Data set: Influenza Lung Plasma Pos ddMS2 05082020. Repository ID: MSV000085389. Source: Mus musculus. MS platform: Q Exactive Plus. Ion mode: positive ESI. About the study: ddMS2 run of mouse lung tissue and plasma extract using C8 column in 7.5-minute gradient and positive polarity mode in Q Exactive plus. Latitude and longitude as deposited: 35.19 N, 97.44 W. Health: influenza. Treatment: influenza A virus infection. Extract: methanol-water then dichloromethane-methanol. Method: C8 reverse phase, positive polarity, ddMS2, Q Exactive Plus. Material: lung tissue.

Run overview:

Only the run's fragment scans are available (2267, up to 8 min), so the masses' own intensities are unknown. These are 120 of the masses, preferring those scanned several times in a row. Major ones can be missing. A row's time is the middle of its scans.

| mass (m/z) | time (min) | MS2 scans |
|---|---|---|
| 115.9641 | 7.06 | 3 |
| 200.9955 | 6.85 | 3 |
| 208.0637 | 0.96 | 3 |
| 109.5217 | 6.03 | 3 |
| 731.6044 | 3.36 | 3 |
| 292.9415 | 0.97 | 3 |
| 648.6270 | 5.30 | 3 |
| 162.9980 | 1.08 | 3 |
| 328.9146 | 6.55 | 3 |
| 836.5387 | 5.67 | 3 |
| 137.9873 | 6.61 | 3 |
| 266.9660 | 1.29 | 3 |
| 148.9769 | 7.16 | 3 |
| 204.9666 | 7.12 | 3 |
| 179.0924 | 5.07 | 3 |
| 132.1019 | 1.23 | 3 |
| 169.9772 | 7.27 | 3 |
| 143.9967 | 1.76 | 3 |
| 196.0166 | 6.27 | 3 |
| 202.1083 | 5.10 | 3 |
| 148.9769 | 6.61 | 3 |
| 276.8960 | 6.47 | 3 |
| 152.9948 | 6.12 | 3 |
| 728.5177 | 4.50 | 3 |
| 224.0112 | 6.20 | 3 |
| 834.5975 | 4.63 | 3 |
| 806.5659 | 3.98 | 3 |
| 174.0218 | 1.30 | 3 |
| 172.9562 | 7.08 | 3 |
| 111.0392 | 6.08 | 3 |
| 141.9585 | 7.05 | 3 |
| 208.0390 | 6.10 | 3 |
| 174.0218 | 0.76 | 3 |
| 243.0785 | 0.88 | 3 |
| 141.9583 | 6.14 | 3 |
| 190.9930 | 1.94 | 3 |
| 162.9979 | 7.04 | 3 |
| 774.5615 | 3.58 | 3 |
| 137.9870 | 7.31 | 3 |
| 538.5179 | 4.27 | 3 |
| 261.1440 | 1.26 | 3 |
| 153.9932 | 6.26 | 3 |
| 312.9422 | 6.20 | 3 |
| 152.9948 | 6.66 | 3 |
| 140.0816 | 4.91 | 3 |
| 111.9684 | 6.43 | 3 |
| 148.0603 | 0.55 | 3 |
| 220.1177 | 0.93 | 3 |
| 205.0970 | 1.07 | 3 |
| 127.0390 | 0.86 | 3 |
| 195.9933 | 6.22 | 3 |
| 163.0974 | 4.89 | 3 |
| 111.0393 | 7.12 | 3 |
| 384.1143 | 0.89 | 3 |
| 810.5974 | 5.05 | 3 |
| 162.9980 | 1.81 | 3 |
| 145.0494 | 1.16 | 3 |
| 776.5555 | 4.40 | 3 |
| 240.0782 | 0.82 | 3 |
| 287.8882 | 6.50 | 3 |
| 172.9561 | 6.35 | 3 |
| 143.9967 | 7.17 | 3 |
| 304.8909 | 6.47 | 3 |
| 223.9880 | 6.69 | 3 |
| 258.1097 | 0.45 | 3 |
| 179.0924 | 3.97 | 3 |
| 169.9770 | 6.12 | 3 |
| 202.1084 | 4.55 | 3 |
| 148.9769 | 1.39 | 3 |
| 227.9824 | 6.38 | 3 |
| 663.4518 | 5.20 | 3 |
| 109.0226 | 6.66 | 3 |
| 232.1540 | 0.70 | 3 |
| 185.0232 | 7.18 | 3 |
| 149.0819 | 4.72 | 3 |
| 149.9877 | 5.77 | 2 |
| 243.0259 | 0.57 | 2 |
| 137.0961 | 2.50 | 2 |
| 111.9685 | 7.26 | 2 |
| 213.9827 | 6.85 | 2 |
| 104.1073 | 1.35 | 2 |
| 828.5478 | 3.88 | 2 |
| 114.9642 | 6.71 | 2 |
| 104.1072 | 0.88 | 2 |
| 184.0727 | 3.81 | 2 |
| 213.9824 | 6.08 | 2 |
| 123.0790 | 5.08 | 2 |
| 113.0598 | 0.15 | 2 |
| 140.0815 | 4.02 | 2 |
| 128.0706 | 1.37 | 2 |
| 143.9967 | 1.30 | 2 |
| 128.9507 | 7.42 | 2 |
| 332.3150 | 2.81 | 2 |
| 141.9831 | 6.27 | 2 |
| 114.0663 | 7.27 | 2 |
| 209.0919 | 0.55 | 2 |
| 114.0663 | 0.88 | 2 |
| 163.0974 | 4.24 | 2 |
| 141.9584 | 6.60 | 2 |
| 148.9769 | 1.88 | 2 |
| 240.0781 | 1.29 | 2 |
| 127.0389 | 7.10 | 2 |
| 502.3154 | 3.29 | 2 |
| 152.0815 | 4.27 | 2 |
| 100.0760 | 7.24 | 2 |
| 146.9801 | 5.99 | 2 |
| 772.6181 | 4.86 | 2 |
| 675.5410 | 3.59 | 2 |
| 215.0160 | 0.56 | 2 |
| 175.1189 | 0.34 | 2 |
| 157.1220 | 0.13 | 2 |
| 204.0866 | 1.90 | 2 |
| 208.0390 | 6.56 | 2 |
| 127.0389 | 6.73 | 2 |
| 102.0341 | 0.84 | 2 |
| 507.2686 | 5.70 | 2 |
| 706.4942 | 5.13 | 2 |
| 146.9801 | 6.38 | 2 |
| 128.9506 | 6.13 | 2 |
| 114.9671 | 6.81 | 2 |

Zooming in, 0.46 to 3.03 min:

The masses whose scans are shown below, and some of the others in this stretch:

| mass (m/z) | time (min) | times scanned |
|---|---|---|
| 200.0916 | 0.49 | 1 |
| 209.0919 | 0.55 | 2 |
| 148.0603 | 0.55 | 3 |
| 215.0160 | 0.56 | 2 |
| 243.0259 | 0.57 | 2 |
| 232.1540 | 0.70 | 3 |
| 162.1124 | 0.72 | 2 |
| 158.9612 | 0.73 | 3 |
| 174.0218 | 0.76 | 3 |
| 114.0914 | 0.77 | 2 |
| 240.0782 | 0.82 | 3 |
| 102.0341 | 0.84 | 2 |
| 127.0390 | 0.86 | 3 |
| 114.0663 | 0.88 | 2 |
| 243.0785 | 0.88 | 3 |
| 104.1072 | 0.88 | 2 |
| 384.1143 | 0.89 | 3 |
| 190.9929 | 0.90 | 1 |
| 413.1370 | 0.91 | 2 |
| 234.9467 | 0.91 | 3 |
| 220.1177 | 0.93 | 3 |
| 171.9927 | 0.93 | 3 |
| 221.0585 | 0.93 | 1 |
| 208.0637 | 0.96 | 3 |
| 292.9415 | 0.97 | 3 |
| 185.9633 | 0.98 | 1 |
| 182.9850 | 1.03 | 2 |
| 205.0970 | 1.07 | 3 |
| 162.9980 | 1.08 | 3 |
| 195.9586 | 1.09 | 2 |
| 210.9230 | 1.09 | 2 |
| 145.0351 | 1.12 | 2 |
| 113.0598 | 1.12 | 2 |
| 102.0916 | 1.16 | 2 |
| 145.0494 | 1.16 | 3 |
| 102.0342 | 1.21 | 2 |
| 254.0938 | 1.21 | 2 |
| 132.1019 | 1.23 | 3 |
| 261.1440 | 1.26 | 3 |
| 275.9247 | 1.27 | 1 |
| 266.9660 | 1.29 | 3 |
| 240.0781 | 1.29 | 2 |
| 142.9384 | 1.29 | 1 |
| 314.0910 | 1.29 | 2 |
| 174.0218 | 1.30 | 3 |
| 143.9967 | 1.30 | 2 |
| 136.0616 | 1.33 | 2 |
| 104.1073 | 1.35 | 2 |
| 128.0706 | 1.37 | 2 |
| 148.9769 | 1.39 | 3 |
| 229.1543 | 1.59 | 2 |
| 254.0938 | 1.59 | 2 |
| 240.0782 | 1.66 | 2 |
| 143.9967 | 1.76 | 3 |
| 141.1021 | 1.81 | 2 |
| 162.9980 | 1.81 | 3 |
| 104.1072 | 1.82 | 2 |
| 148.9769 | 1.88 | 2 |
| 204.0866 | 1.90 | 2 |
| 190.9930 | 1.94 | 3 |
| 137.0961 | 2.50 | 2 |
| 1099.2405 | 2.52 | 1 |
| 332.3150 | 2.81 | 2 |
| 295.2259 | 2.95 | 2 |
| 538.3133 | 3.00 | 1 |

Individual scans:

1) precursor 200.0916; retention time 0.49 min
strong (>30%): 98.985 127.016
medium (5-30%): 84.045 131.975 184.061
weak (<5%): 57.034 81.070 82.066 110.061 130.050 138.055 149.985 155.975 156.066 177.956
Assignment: The ion is C9H14NO4+. This scan alone may not settle the call. Some main peaks are unassigned, so the spectrum may be mixed.

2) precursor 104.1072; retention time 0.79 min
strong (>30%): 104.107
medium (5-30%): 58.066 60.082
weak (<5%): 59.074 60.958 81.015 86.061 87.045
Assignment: [M]+ of C5H14NO; a weak lead is Choline, C[N+](C)(C)CCO or something close to it.
Candidates for C5H14NO [M]+, with the chance of each:
Choline, C[N+](C)(C)CCO 0.47
other 0.53
Peaks:
104.107 C5H14NO+ precursor
60.082 C3H10N+ (C2H4O lost)
58.066 C3H8N+ (C2H6O lost)

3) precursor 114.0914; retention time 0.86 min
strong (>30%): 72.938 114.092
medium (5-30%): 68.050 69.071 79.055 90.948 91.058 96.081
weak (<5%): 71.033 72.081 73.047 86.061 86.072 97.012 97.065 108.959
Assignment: Ion C6H12NO+, likely [M+H]+ of C6H11NO; structure open.

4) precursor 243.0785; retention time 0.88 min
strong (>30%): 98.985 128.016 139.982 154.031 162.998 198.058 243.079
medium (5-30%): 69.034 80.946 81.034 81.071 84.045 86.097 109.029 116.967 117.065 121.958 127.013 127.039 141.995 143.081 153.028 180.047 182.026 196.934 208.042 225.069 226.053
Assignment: Likely iron adduct ion: FeC9H19N2O2+. This scan alone may not settle the call.

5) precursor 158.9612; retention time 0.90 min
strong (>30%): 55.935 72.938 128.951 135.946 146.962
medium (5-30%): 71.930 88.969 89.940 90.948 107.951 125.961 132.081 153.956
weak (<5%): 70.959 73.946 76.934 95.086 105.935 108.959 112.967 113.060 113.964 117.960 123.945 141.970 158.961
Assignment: Likely inorganic or metal-containing ion.

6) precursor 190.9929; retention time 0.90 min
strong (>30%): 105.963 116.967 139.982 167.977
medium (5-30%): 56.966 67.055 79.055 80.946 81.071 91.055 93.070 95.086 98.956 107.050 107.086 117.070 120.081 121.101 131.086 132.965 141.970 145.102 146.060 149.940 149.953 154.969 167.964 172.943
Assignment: Likely inorganic or metal-containing ion.

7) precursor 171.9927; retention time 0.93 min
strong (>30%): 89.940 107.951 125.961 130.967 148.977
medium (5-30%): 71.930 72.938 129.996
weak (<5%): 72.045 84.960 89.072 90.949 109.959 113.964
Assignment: Likely inorganic or metal-containing ion.

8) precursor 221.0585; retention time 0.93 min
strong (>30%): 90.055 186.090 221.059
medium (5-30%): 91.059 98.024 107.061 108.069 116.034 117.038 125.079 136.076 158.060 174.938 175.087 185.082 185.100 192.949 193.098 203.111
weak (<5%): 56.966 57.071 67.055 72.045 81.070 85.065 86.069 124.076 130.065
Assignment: The ion is C10H10ClN4+. This scan alone may not settle the call.

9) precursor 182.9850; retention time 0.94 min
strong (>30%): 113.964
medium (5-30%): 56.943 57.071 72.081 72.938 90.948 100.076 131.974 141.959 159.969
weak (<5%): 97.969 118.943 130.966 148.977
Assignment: Likely inorganic or metal-containing ion.

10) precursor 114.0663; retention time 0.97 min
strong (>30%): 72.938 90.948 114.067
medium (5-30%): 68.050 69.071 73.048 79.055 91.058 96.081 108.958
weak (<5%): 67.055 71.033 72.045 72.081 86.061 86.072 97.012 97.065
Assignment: The ion is C4H8N3O+. This scan alone may not settle the call.

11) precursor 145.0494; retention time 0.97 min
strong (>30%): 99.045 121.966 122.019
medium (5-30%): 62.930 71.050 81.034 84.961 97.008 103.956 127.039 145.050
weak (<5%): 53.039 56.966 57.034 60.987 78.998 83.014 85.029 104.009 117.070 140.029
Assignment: The ion is C6H9O4+. Some main peaks are unassigned, so the spectrum may be mixed.

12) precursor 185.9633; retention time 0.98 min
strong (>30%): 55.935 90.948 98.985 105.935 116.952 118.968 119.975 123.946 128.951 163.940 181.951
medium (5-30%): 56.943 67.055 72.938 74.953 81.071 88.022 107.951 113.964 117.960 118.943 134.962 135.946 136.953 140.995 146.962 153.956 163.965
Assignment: Likely inorganic or metal-containing ion.

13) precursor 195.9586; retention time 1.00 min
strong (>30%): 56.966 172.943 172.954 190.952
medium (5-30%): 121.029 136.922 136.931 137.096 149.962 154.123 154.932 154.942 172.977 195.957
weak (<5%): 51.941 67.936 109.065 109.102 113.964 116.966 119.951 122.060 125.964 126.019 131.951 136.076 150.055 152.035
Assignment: Likely inorganic or metal-containing ion.

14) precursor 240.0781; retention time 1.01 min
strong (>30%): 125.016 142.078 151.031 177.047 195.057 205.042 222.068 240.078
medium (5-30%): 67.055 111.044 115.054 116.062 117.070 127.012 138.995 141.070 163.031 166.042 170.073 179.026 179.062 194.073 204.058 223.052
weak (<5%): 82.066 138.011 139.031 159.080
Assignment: [M+H]+ of C12H14ClNO2, probably Hydroxynorketamine, NC1(c2ccccc2Cl)CCCC(O)C1=O.
Candidates for C12H14ClNO2 [M+H]+, with the chance of each:
Hydroxynorketamine, NC1(c2ccccc2Cl)CCCC(O)C1=O 0.72
2-amino-2-(2-chlorophenyl)-5-hydroxycyclohexan-1-one, NC1(c2ccccc2Cl)CCC(O)CC1=O 0.05
other 0.23
Peaks:
240.078 C12H15ClNO2+ precursor
223.052 C12H12ClO2+ (NH3 lost)
222.068 C12H13ClNO+ (H2O lost)
205.042 C12H10ClO+ (H2O + NH3 lost)
204.058 C12H11ClN+ (2 H2O lost)
195.057 C11H12ClO+ (CH3NO lost)
194.073 C11H13ClN+ (CH2O2 lost)
179.026 C10H8ClO+ (C2H7NO lost)
177.047 C11H10Cl+ (CH5NO2 lost)
166.042 C9H9ClN+ (C3H6O2 lost)
163.031 C10H8Cl+ (C2H7NO2 lost)
151.031 C9H8Cl+ (C3H7NO2 lost)
142.078 C11H10+•
141.070 C11H9+
138.995 C7H4ClO+ (C5H11NO lost)
138.011 C7H5ClN+ (C5H10O2 lost)
125.016 C7H6Cl+ chlorobenzyl
117.070 C9H9+ (C3H6ClNO2 lost)
116.062 C9H8+•
115.054 C9H7+ (C3H8ClNO2 lost)
111.044 C6H7O2+ (C6H8ClN lost)
82.066 C5H8N+ (C7H7ClO2 lost)
67.055 C5H7+ (C7H8ClNO2 lost)

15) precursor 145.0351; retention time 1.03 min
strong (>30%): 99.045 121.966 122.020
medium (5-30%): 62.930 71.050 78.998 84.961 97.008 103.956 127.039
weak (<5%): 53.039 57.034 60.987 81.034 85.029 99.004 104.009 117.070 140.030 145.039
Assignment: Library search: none. No confident formula.

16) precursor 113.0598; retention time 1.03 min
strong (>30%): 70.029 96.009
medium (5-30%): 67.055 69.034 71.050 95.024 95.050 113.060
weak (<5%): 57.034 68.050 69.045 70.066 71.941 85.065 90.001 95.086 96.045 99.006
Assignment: Ion C6H9O2+, likely [M+H]+ of C6H8O2; structure open.

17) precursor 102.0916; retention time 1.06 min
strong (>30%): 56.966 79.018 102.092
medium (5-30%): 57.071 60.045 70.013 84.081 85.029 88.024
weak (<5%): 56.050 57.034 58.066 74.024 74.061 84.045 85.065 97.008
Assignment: The ion is C5H12NO+. This scan alone may not settle the call. Some main peaks are unassigned, so the spectrum may be mixed.

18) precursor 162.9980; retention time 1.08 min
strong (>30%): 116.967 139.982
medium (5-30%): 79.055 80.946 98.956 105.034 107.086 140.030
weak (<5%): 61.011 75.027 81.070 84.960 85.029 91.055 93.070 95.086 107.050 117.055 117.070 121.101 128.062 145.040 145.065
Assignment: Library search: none. No confident formula.

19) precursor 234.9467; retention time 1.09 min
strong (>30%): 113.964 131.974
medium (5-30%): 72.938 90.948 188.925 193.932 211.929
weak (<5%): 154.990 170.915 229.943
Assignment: Likely inorganic or metal-containing ion.

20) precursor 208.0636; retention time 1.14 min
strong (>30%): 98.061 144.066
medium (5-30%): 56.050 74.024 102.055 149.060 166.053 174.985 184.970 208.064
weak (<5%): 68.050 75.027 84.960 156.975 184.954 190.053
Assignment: [M+H]+ of C7H13NO4S; best candidate, uncertain: N-Acetylmethionine sulfoxide, CC(=O)NC(CCS(C)=O)C(=O)O.
Candidates for C7H13NO4S [M+H]+, with the chance of each:
N-Acetylmethionine sulfoxide, CC(=O)NC(CCS(C)=O)C(=O)O 0.66
other 0.34
Peaks:
208.064 C7H14NO4S+ precursor
166.053 C5H12NO3S+ (C2H2O lost)
144.066 C6H10NO3+ (CH4OS lost)
102.055 C4H8NO2+ (C3H6O2S lost)
98.061 C5H8NO+ (C2H6O3S lost)
74.024 C2H4NO2+ (C5H10O2S lost)
68.050 C4H6N+ (C3H8O4S lost)
56.050 C3H6N+ (C4H8O4S lost)

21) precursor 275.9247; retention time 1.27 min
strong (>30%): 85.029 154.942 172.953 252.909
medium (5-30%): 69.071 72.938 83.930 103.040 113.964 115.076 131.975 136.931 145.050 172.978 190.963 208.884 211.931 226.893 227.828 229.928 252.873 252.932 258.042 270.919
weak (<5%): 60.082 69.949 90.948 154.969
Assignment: Likely inorganic or metal-containing ion.

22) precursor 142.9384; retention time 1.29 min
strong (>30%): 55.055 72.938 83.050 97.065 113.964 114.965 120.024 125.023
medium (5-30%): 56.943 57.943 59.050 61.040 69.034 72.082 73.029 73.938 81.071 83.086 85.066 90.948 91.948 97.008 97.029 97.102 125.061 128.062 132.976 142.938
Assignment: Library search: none. No confident formula.

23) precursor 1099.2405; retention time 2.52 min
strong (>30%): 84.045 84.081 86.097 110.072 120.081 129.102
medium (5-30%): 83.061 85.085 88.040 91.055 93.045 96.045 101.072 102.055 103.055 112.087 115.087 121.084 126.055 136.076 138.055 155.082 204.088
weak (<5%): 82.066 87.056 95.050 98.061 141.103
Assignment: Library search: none. No confident formula. Small ions: 120.081 C8H10N+, 115.087 C5H11N2O+, 112.087 C5H10N3+, 110.072 C5H8N3+, 103.055 C8H7+, 102.055 C4H8NO2+, 101.072 C4H9N2O+, 96.045 C5H6NO+, 93.045 C5H5N2+, 91.055 C7H7+, 88.040 C3H6NO2+, 86.097 C5H12N+, 84.081 C5H10N+, 84.045 C4H6NO+, 83.061 C4H7N2+. Commonly read as 120.081 (phenylalanine immonium), 110.072 (histidine immonium), 91.055 (benzyl or tropylium), though other structures fit.

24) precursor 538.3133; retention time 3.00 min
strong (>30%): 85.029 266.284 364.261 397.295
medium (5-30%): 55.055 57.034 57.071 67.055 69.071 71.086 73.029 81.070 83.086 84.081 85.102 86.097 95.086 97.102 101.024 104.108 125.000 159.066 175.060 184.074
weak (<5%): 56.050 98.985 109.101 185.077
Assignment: Ion formula probably C25H49NO9P+.
Peaks:
397.295 C23H41O5+ (C2H8NO4P lost)
364.261 C18H39NO4P+ (C7H10O5 lost)
266.284 C18H36N+
184.074 C5H15NO4P+
175.060 C7H11O5+
159.066 C7H11O4+
125.000 C2H6O4P+
109.101 C8H13+
104.108 C5H14NO+
101.024 C4H5O3+
97.102 C7H13+
95.086 C7H11+
86.097 C5H12N+
85.102 C6H13+
85.029 C4H5O2+
84.081 C5H10N+
83.086 C6H11+
81.070 C6H9+
73.029 C3H5O2+
71.086 C5H11+
69.071 C5H9+
67.055 C5H7+
57.071 C4H9+
57.034 C3H5O+
56.050 C3H6N+
55.055 C4H7+

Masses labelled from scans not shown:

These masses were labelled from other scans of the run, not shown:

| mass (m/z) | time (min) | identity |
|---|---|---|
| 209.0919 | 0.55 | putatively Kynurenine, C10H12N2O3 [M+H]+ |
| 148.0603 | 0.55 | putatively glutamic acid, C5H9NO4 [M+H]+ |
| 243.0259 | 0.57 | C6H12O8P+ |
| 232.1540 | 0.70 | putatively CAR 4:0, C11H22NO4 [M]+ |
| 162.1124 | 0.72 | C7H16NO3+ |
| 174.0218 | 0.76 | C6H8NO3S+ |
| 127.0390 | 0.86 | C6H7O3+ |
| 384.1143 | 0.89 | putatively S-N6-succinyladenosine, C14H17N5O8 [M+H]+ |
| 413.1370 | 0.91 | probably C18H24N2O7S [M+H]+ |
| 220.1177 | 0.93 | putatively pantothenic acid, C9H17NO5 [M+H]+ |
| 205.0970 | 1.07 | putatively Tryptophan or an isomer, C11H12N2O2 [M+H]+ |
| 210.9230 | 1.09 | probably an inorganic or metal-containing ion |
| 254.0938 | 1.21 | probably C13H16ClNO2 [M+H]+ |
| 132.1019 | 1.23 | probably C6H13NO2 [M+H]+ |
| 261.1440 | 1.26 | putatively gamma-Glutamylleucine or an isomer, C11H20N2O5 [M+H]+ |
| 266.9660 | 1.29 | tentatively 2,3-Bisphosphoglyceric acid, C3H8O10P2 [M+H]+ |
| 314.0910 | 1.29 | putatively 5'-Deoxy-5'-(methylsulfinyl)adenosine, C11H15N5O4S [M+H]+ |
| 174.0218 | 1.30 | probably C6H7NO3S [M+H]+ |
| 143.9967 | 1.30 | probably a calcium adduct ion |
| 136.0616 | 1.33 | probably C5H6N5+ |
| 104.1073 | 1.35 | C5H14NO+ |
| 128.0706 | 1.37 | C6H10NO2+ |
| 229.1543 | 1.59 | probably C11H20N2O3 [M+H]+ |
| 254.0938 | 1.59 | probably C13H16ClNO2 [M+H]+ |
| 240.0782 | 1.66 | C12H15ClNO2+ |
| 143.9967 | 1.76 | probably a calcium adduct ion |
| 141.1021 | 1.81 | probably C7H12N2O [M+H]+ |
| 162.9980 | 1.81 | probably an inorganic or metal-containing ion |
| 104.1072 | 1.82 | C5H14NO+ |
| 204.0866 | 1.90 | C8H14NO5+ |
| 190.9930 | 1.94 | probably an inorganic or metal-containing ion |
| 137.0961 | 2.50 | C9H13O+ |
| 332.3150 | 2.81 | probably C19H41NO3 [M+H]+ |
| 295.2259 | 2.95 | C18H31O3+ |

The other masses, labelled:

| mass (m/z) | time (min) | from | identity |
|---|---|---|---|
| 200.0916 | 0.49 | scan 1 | probably C9H14NO4+ (the spectrum may be mixed) |
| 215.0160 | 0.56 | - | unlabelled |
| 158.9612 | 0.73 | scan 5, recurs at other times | probably an inorganic or metal-containing ion (perhaps background, or a peak's tail) |
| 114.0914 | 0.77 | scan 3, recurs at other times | probably C6H11NO [M+H]+ (perhaps background, or a peak's tail) |
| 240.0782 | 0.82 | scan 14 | likely Hydroxynorketamine, C12H14ClNO2 [M+H]+ |
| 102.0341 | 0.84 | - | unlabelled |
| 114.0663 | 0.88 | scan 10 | probably C4H8N3O+ |
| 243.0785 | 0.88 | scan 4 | probably an iron adduct ion |
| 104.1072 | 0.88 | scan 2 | tentatively Choline or an isomer, C5H14NO [M]+ |
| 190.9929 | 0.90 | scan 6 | probably an inorganic or metal-containing ion |
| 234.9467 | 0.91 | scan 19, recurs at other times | probably an inorganic or metal-containing ion (perhaps background, or a peak's tail) |
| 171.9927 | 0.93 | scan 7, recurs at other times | probably an inorganic or metal-containing ion (perhaps background, or a peak's tail) |
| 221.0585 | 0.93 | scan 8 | probably C10H10ClN4+ |
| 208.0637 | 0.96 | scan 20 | tentatively N-Acetylmethionine sulfoxide, C7H13NO4S [M+H]+ |
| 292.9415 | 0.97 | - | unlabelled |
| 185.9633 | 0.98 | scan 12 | probably an inorganic or metal-containing ion |
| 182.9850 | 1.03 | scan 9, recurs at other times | probably an inorganic or metal-containing ion (perhaps background, or a peak's tail) |
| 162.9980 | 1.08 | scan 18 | unlabelled |
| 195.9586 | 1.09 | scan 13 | probably an inorganic or metal-containing ion |
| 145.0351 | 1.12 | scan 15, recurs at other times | unlabelled (perhaps background, or a peak's tail) |
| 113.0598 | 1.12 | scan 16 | probably C6H8O2 [M+H]+ |
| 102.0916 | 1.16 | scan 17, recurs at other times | probably C5H12NO+ (the spectrum may be mixed) (perhaps background, or a peak's tail) |
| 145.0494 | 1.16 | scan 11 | probably C6H9O4+ (the spectrum may be mixed) |
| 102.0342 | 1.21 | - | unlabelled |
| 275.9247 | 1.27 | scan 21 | probably an inorganic or metal-containing ion |
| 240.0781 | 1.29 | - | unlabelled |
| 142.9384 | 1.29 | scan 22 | unlabelled |
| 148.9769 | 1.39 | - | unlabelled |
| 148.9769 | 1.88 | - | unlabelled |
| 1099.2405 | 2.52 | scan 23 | unlabelled |
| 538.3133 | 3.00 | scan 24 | tentatively C25H49NO9P+ |